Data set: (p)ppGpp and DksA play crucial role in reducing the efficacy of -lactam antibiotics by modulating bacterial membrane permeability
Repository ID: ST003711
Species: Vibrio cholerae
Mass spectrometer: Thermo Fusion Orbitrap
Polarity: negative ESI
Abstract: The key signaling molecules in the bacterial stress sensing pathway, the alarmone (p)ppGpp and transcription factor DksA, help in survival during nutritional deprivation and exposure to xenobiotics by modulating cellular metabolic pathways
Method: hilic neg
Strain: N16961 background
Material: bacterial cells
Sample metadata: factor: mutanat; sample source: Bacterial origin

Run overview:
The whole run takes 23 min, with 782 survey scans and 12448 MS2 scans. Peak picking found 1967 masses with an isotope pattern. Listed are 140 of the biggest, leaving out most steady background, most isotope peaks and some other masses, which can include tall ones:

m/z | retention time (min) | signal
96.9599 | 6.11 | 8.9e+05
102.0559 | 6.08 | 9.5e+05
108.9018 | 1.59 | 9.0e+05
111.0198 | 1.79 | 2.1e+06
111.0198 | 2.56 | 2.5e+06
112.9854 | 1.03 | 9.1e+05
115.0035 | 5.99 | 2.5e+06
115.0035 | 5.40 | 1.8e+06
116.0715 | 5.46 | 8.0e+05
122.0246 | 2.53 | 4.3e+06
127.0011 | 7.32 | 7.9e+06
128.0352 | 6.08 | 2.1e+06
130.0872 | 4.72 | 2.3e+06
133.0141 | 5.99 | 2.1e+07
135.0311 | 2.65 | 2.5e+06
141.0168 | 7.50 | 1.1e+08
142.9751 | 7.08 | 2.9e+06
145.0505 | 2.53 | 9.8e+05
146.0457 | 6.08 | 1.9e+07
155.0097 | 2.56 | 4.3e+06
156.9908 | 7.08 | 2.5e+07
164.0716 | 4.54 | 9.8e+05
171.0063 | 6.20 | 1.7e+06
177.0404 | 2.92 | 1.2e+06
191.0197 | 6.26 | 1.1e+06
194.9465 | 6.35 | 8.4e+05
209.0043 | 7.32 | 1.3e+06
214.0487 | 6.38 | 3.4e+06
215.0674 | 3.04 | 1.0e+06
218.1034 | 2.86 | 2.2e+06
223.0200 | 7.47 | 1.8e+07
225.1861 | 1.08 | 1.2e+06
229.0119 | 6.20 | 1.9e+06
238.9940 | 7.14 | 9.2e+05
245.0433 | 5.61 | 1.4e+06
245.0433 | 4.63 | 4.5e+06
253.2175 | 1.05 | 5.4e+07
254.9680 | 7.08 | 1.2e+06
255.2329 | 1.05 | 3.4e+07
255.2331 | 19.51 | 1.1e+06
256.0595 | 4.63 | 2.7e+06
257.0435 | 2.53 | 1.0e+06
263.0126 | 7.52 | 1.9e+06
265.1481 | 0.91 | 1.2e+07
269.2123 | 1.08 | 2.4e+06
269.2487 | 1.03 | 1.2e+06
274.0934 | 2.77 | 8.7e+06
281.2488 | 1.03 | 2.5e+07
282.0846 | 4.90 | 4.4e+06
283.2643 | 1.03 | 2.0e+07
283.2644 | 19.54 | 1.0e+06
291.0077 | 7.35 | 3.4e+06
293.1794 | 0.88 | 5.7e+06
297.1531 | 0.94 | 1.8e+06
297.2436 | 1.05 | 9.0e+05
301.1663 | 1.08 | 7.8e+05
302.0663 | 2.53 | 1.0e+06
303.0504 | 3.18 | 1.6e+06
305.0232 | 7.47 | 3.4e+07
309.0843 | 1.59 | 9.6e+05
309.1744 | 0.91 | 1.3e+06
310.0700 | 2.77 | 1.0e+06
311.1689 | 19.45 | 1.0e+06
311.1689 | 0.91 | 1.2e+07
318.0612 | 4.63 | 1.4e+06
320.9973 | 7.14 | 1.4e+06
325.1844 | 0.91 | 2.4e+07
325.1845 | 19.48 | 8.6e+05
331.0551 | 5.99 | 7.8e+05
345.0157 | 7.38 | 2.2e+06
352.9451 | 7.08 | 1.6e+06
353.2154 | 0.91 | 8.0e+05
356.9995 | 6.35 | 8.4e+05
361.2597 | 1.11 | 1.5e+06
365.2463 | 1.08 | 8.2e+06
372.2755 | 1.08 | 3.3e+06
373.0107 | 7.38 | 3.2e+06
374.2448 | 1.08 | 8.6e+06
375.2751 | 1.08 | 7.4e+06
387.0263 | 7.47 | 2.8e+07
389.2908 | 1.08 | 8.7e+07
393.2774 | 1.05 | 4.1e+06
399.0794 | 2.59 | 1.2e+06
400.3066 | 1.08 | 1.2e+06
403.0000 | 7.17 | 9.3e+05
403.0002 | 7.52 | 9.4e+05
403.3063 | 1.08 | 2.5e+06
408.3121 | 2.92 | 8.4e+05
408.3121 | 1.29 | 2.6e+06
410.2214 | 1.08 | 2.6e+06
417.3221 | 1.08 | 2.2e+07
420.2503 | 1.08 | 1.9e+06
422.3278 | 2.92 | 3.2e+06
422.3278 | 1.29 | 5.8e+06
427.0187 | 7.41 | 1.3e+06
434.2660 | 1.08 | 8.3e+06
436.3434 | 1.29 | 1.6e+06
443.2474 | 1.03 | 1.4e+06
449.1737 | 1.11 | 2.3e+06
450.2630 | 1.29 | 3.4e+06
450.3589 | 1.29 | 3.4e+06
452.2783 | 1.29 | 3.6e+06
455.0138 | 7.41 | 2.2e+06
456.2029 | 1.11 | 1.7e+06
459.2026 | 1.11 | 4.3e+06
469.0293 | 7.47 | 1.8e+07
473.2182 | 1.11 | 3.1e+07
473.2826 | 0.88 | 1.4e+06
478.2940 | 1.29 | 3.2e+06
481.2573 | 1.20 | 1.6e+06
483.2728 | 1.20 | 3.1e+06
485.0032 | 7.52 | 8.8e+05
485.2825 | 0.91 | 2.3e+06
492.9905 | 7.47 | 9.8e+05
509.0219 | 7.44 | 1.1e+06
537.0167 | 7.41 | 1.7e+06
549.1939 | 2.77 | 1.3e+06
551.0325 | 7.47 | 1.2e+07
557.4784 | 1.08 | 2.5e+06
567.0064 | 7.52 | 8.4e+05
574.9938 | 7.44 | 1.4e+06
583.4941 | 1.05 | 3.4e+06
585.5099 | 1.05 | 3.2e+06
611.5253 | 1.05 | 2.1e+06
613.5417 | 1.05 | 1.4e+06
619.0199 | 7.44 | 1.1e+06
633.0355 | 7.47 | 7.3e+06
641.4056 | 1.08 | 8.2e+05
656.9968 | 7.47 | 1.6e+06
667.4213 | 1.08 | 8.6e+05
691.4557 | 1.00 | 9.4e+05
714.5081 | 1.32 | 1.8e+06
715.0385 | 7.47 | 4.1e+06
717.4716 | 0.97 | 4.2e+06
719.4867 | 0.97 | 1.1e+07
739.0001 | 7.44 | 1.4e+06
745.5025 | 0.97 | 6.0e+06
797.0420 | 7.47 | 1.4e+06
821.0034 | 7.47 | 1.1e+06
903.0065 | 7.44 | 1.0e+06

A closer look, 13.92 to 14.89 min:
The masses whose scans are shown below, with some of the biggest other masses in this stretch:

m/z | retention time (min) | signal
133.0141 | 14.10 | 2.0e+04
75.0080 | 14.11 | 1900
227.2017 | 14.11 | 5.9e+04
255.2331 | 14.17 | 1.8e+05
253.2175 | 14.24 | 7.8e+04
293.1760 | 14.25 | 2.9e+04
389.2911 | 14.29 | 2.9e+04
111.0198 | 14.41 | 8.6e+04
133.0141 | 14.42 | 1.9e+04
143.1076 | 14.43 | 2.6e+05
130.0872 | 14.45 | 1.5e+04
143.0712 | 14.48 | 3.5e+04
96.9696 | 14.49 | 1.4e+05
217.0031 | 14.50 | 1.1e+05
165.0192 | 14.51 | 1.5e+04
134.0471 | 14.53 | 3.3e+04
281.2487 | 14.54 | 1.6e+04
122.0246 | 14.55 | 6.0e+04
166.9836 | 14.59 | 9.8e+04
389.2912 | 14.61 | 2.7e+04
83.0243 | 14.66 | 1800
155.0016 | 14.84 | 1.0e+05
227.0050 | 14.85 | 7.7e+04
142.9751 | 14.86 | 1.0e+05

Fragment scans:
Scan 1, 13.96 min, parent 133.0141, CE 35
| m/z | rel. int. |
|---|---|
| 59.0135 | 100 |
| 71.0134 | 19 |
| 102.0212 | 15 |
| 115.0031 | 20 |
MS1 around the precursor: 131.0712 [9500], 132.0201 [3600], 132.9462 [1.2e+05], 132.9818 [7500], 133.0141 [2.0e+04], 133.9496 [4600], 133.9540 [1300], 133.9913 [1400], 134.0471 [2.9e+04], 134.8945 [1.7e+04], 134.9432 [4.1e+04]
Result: Ion formula C4H5O5-; adduct and structure open.
Peak assignments: 115.0031 C4H3O4- (loss of H2O) | 71.0134 C3H3O2- (loss of CH2O3) | 59.0135 C2H3O2- (loss of C2H2O3)

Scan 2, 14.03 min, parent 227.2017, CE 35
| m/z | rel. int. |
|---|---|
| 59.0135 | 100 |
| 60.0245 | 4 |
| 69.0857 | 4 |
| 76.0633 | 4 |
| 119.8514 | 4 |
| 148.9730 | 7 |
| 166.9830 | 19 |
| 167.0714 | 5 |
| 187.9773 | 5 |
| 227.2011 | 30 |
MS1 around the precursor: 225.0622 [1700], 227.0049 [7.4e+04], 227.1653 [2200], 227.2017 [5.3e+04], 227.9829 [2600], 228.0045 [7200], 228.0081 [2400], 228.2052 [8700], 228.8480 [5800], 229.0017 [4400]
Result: Likely formula C14H28O2 ([M-H]-, ion C14H27O2-). Likely class: Fatty Acyls.
Peak assignments: 227.2011 C14H27O2- (precursor) | 59.0135 C2H3O2-
Possible structures for C14H28O2 [M-H]- (probability): Dodecyl acetate, CCCCCCCCCCCCOC(C)=O 0.11 | Myristic acid, CCCCCCCCCCCCCC(=O)O 0.10 | other 0.79

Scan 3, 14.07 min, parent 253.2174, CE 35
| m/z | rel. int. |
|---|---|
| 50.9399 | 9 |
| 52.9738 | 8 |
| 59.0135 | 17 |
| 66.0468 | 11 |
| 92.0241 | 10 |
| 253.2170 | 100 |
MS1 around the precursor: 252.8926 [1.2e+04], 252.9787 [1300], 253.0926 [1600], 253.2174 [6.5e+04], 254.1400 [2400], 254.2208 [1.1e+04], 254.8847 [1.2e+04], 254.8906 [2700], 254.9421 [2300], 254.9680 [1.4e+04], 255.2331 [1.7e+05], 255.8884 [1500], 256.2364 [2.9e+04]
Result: Ion formula C16H29O2-; adduct and structure open.
Peak assignments: 253.2170 C16H29O2- (precursor) | 59.0135 C2H3O2-
Possible structures for C16H30O2 [M-H]- (probability): 11Z-Tetradecenyl acetate, CCC=CCCCCCCCCCCOC(C)=O 0.25 | 12-methyltridec-11-enyl acetate, CC(=O)OCCCCCCCCCCC=C(C)C 0.03 | other 0.72

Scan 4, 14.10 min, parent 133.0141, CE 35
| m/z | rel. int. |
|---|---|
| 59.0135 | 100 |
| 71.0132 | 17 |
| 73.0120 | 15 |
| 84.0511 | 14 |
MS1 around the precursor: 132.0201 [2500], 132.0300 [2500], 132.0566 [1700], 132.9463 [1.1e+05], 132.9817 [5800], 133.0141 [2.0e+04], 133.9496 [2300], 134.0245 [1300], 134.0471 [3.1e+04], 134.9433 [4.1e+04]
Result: Ion formula C4H5O5-; adduct and structure open.
Peak assignments: 71.0132 C3H3O2- (loss of CH2O3) | 59.0135 C2H3O2- (loss of C2H2O3)

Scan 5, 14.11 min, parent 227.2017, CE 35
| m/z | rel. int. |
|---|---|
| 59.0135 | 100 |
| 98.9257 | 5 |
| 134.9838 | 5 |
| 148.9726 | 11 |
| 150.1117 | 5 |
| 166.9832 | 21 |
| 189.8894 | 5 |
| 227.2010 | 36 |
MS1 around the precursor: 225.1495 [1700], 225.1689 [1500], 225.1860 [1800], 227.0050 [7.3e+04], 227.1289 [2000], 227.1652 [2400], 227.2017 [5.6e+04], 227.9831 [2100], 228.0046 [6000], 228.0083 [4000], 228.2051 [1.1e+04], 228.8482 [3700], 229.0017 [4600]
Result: Likely formula C14H28O2 ([M-H]-, ion C14H27O2-). Likely class: Fatty Acyls.
Peak assignments: 227.2010 C14H27O2- (precursor) | 59.0135 C2H3O2-
Possible structures for C14H28O2 [M-H]- (probability): Dodecyl acetate, CCCCCCCCCCCCOC(C)=O 0.11 | Myristic acid, CCCCCCCCCCCCCC(=O)O 0.10 | other 0.79

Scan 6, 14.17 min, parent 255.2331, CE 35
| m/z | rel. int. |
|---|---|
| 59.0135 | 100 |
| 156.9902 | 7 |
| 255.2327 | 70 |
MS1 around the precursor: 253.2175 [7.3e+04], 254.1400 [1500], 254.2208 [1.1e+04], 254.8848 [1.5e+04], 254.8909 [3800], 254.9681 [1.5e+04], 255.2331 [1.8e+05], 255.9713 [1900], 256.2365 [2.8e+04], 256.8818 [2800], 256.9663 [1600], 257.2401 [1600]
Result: Ion formula C16H31O2-; adduct and structure open.
Peak assignments: 255.2327 C16H31O2- (precursor) | 59.0135 C2H3O2-
Possible structures for C16H32O2 [M-H]- (probability): tetradecan-2-yl acetate, CCCCCCCCCCCCC(C)OC(C)=O 0.08 | Tetradecyl acetate, CCCCCCCCCCCCCCOC(C)=O 0.07 | tetradecan-7-yl acetate, CCCCCCCC(CCCCCC)OC(C)=O 0.05 | tetradecan-6-yl acetate, CCCCCCCCC(CCCCC)OC(C)=O 0.04 | other 0.76

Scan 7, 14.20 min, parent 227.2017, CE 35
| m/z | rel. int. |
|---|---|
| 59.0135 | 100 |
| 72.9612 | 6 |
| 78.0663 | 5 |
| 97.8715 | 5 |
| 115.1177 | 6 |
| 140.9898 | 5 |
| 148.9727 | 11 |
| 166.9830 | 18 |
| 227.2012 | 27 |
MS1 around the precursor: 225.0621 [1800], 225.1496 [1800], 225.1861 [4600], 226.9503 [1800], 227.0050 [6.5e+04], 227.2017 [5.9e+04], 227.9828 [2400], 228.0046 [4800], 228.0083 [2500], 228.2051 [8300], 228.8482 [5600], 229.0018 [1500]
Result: Likely formula C14H28O2 ([M-H]-, ion C14H27O2-). Likely class: Fatty Acyls.
Peak assignments: 227.2012 C14H27O2- (precursor) | 59.0135 C2H3O2-
Possible structures for C14H28O2 [M-H]- (probability): Dodecyl acetate, CCCCCCCCCCCCOC(C)=O 0.11 | Myristic acid, CCCCCCCCCCCCCC(=O)O 0.10 | other 0.79

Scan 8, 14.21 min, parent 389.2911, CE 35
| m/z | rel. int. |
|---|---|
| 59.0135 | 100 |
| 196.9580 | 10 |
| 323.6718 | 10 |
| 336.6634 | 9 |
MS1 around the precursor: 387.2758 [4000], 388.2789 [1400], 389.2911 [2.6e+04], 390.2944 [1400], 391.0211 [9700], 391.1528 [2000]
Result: Ion formula C21H41O6-; adduct and structure open.
Peak assignments: 59.0135 C2H3O2-

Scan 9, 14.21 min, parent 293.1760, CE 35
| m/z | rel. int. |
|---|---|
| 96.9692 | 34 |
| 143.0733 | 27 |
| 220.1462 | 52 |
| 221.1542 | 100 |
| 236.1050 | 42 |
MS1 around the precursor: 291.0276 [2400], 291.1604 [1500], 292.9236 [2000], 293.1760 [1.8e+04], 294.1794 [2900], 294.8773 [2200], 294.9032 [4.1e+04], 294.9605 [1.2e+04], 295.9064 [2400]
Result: Ion formula C17H25O4-; adduct and structure open.
Peak assignments: 236.1050 C13H16O4-• | 221.1542 C14H21O2- (loss of C3H4O2) | 220.1462 C14H20O2-•

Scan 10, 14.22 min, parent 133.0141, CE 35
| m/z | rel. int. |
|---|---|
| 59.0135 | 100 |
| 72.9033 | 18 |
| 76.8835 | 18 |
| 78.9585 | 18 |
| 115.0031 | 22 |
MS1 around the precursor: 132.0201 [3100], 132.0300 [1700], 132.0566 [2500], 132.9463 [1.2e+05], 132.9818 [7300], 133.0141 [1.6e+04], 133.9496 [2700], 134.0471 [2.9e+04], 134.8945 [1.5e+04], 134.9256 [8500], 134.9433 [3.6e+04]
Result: Ion formula C4H5O5-; adduct and structure open.
Peak assignments: 115.0031 C4H3O4- (loss of H2O) | 59.0135 C2H3O2- (loss of C2H2O3)

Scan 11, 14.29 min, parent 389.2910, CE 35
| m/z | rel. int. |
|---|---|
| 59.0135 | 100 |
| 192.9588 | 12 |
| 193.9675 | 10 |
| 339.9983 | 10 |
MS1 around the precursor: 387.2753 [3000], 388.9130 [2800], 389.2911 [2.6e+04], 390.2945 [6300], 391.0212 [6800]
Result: Ion formula C21H41O6-; adduct and structure open.
Peak assignments: 59.0135 C2H3O2-

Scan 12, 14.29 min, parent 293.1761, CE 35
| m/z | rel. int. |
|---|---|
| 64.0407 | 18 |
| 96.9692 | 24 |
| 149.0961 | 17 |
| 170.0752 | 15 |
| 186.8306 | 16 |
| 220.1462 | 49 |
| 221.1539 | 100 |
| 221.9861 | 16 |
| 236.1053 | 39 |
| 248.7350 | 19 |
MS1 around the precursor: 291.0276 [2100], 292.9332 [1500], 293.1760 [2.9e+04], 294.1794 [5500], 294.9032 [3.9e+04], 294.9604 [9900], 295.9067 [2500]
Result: Ion formula C17H25O4-; adduct and structure open.
Peak assignments: 236.1053 C13H16O4-• | 221.1539 C14H21O2- (loss of C3H4O2) | 220.1462 C14H20O2-• | 149.0961 C10H13O-

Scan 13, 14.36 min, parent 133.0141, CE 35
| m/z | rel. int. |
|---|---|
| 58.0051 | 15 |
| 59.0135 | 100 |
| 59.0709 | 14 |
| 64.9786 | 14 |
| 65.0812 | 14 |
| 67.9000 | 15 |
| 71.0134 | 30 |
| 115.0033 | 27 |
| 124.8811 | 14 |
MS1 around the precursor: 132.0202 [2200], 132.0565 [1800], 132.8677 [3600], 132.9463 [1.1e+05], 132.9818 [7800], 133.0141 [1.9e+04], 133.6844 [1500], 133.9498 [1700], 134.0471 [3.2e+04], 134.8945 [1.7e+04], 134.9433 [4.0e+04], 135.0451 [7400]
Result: Ion formula C4H5O5-; adduct and structure open.
Peak assignments: 115.0033 C4H3O4- (loss of H2O) | 71.0134 C3H3O2- (loss of CH2O3) | 59.0135 C2H3O2- (loss of C2H2O3)

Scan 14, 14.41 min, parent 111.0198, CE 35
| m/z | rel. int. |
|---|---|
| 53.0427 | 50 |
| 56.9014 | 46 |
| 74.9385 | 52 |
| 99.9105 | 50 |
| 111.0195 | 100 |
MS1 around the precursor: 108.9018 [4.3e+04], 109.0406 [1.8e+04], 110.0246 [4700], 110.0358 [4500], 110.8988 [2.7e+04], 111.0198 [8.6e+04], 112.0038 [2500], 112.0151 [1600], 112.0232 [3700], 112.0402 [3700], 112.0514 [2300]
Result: Likely inorganic or metal-containing ion.

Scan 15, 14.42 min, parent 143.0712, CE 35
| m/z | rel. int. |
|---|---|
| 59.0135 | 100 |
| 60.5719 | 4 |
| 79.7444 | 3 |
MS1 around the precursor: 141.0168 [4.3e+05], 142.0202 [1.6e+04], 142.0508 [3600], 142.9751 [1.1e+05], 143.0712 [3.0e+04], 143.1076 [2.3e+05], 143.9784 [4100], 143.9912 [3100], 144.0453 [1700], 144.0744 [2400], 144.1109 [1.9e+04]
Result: Likely formula C7H12O3 ([M-H]-, ion C7H11O3-). This scan alone may not settle the call. The spectrum may be mixed.
Peak assignments: 59.0135 C2H3O2- (loss of C5H8O)

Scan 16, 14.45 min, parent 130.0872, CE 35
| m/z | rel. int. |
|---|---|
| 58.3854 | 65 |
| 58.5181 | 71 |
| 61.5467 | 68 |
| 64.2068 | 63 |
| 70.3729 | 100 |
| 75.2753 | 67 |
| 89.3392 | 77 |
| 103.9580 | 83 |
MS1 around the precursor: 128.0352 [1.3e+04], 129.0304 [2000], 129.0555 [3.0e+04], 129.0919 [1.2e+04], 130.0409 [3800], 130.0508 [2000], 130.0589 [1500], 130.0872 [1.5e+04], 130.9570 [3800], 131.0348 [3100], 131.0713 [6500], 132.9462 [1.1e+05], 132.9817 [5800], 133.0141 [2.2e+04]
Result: Ion formula probably C6H12NO2-. This scan alone may not settle the call. Some main peaks are unassigned, so the spectrum may be mixed.

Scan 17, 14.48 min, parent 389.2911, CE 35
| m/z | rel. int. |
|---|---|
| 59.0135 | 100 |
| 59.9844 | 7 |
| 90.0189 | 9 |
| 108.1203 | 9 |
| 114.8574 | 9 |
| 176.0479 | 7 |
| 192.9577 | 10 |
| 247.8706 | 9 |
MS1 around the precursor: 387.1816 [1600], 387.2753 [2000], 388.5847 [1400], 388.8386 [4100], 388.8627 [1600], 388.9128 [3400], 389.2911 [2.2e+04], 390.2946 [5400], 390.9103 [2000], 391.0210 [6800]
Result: Ion formula probably C21H41O6-.
Peak assignments: 59.0135 C2H3O2-

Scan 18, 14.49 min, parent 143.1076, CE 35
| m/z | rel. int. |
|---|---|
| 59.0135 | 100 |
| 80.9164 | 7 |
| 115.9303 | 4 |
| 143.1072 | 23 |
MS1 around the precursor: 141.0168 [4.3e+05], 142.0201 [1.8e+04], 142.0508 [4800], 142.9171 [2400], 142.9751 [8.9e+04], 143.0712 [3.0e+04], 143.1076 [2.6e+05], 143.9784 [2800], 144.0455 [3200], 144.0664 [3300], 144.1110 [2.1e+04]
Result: Likely formula C8H16O2 ([M-H]-, ion C8H15O2-).
Peak assignments: 143.1072 C8H15O2- (precursor) | 59.0135 C2H3O2- (loss of C6H12)
Possible structures for C8H16O2 [M-H]- (probability): Hexyl acetate, CCCCCCOC(C)=O 0.25 | other 0.75

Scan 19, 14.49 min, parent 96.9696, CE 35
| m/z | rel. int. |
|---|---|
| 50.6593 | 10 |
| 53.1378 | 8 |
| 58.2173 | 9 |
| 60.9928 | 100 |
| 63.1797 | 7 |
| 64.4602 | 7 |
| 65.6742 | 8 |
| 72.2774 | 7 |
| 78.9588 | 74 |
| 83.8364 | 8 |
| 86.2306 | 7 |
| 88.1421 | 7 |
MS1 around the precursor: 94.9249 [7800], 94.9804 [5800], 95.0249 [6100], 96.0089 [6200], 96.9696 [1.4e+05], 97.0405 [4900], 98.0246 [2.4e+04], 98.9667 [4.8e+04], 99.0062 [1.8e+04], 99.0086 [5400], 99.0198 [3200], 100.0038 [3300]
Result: Ion formula probably CH2ClO3-. This scan alone may not settle the call.
Peak assignments: 78.9588 CClO2- (loss of H2O) | 60.9928 CHO3- (loss of HCl)

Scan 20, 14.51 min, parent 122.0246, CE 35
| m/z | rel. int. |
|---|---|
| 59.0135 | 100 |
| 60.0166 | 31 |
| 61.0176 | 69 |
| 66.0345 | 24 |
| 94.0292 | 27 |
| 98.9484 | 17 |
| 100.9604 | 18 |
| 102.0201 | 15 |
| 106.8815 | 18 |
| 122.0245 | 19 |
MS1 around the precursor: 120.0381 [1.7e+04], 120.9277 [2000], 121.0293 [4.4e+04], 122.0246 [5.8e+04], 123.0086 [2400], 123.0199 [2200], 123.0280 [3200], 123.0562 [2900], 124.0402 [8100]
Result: Likely formula C6H5NO2 ([M-H]-, ion C6H4NO2-).

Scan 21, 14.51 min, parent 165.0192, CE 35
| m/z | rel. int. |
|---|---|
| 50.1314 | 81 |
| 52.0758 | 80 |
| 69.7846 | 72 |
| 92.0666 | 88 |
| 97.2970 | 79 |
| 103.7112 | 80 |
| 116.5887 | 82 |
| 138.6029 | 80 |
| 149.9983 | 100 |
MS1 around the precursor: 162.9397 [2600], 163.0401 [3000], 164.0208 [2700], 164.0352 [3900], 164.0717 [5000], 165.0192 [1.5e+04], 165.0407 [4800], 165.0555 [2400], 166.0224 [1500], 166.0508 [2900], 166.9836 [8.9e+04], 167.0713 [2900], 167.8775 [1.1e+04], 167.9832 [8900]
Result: Ion formula probably C8H5O4-. Some main peaks are unassigned, so the spectrum may be mixed.

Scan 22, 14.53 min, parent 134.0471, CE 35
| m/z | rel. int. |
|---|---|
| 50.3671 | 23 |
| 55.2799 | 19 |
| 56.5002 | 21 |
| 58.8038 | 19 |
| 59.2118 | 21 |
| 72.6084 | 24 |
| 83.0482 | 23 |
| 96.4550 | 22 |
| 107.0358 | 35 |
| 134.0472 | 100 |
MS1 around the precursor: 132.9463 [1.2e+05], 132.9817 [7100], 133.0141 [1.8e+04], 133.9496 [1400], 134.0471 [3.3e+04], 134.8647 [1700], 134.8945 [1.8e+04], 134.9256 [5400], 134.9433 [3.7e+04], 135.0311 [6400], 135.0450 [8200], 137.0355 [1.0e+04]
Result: Ion formula C5H4N5-; adduct and structure open. This scan alone may not settle the call. Some main peaks are unassigned, so the spectrum may be mixed.

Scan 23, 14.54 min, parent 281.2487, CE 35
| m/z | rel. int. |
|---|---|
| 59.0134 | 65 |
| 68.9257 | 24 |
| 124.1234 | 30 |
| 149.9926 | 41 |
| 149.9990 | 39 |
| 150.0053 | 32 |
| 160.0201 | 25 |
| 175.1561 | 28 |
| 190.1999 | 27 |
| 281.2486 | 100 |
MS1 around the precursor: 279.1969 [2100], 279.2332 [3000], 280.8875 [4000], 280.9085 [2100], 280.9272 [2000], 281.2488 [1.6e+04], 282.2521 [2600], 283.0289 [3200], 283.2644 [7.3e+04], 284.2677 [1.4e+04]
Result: Ion formula probably C18H33O2-. Some main peaks are unassigned, so the spectrum may be mixed.

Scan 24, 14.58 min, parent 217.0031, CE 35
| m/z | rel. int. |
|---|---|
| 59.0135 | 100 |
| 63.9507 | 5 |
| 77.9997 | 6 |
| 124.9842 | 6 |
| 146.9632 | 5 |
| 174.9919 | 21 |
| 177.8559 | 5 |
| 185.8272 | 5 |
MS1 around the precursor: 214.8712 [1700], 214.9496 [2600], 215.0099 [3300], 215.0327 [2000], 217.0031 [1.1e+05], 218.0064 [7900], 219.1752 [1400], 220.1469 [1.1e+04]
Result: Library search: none. Ranked ion formulas (unconfirmed): C4H11O6P2- 0.10. Neutral losses: C2H2O to 174.9919.

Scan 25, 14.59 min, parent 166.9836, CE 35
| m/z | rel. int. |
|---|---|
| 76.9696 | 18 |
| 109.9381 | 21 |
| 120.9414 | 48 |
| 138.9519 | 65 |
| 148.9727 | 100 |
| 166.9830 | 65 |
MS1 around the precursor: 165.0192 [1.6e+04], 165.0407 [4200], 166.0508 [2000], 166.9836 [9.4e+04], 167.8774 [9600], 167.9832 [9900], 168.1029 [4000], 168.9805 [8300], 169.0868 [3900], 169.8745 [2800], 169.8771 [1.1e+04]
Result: Likely inorganic or metal-containing ion.

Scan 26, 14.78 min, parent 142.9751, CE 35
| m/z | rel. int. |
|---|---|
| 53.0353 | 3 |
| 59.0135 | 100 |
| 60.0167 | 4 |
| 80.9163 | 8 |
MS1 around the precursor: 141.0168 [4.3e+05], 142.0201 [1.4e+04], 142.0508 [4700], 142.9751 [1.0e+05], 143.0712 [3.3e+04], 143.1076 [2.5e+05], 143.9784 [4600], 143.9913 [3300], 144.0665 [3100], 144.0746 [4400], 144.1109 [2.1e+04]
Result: Ion formula probably C2H4ClO5-. This ion alone may not settle the call. The spectrum may be mixed.

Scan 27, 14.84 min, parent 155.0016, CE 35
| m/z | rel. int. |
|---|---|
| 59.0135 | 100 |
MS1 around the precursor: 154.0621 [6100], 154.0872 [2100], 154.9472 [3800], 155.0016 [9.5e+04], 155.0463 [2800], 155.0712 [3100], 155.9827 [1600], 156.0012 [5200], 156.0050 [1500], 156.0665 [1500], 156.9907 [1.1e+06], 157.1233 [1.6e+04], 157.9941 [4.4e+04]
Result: Ion formula probably C3H7O5S-. This spectrum alone may not be enough to confirm it.
Peak assignments: 59.0135 C2H3O2- (loss of CH4O3S)
Possible structures for C3H8O5S [M-H]- (probability): LLQ, O=S(=O)(O)CC(O)CO 0.45 | 2,2-dihydroxypropane-1-sulfonic acid, CC(O)(O)CS(=O)(=O)O 0.03 | other 0.52

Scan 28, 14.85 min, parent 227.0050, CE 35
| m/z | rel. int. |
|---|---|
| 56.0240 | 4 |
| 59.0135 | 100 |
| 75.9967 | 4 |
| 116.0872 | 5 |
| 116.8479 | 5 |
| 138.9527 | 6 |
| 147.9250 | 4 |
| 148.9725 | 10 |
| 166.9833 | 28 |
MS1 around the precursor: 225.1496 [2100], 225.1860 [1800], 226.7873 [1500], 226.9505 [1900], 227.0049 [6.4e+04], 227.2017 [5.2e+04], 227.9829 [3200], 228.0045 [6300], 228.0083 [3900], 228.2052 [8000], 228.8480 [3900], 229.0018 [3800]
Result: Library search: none. No formula scored well. Neutral losses: C2H4O2 to 166.9833.

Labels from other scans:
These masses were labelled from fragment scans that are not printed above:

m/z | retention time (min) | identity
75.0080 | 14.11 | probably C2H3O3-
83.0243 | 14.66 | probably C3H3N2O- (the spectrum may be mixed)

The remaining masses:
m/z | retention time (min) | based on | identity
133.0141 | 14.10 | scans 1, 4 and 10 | C4H5O5-
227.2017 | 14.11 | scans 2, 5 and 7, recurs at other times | probably C14H28O2 [M-H]- (perhaps background, or a peak's tail)
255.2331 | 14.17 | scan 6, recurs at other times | C16H31O2- (perhaps background, or a peak's tail)
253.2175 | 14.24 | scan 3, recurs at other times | C16H29O2- (perhaps background, or a peak's tail)
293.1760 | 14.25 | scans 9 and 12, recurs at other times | C17H25O4- (perhaps background, or a peak's tail)
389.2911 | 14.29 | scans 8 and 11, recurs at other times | C21H41O6- (perhaps background, or a peak's tail)
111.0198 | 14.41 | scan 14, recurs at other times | probably an inorganic or metal-containing ion (perhaps background, or a peak's tail)
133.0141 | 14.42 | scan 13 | C4H5O5-
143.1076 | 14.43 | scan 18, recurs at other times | probably C8H16O2 [M-H]- (perhaps background, or a peak's tail)
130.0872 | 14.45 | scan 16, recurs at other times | tentatively C6H12NO2- (the spectrum may be mixed) (perhaps background, or a peak's tail)
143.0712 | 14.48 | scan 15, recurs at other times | probably C7H12O3 [M-H]- (the spectrum may be mixed) (perhaps background, or a peak's tail)
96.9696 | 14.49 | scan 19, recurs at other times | tentatively CH2ClO3- (perhaps background, or a peak's tail)
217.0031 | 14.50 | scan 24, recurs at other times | unlabelled (perhaps background, or a peak's tail)
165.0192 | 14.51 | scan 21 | tentatively C8H5O4- (the spectrum may be mixed)
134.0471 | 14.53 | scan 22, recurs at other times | probably C5H4N5- (the spectrum may be mixed) (perhaps background, or a peak's tail)
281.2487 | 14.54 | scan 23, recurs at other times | tentatively C18H33O2- (the spectrum may be mixed) (perhaps background, or a peak's tail)
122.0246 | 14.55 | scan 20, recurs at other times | probably C6H5NO2 [M-H]- (perhaps background, or a peak's tail)
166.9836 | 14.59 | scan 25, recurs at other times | probably an inorganic or metal-containing ion (perhaps background, or a peak's tail)
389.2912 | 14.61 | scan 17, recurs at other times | tentatively C21H41O6- (perhaps background, or a peak's tail)
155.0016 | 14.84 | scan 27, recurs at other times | tentatively C3H7O5S- (perhaps background, or a peak's tail)
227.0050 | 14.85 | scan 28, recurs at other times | unlabelled (perhaps background, or a peak's tail)
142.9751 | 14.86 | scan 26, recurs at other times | tentatively C2H4ClO5- (the spectrum may be mixed) (perhaps background, or a peak's tail)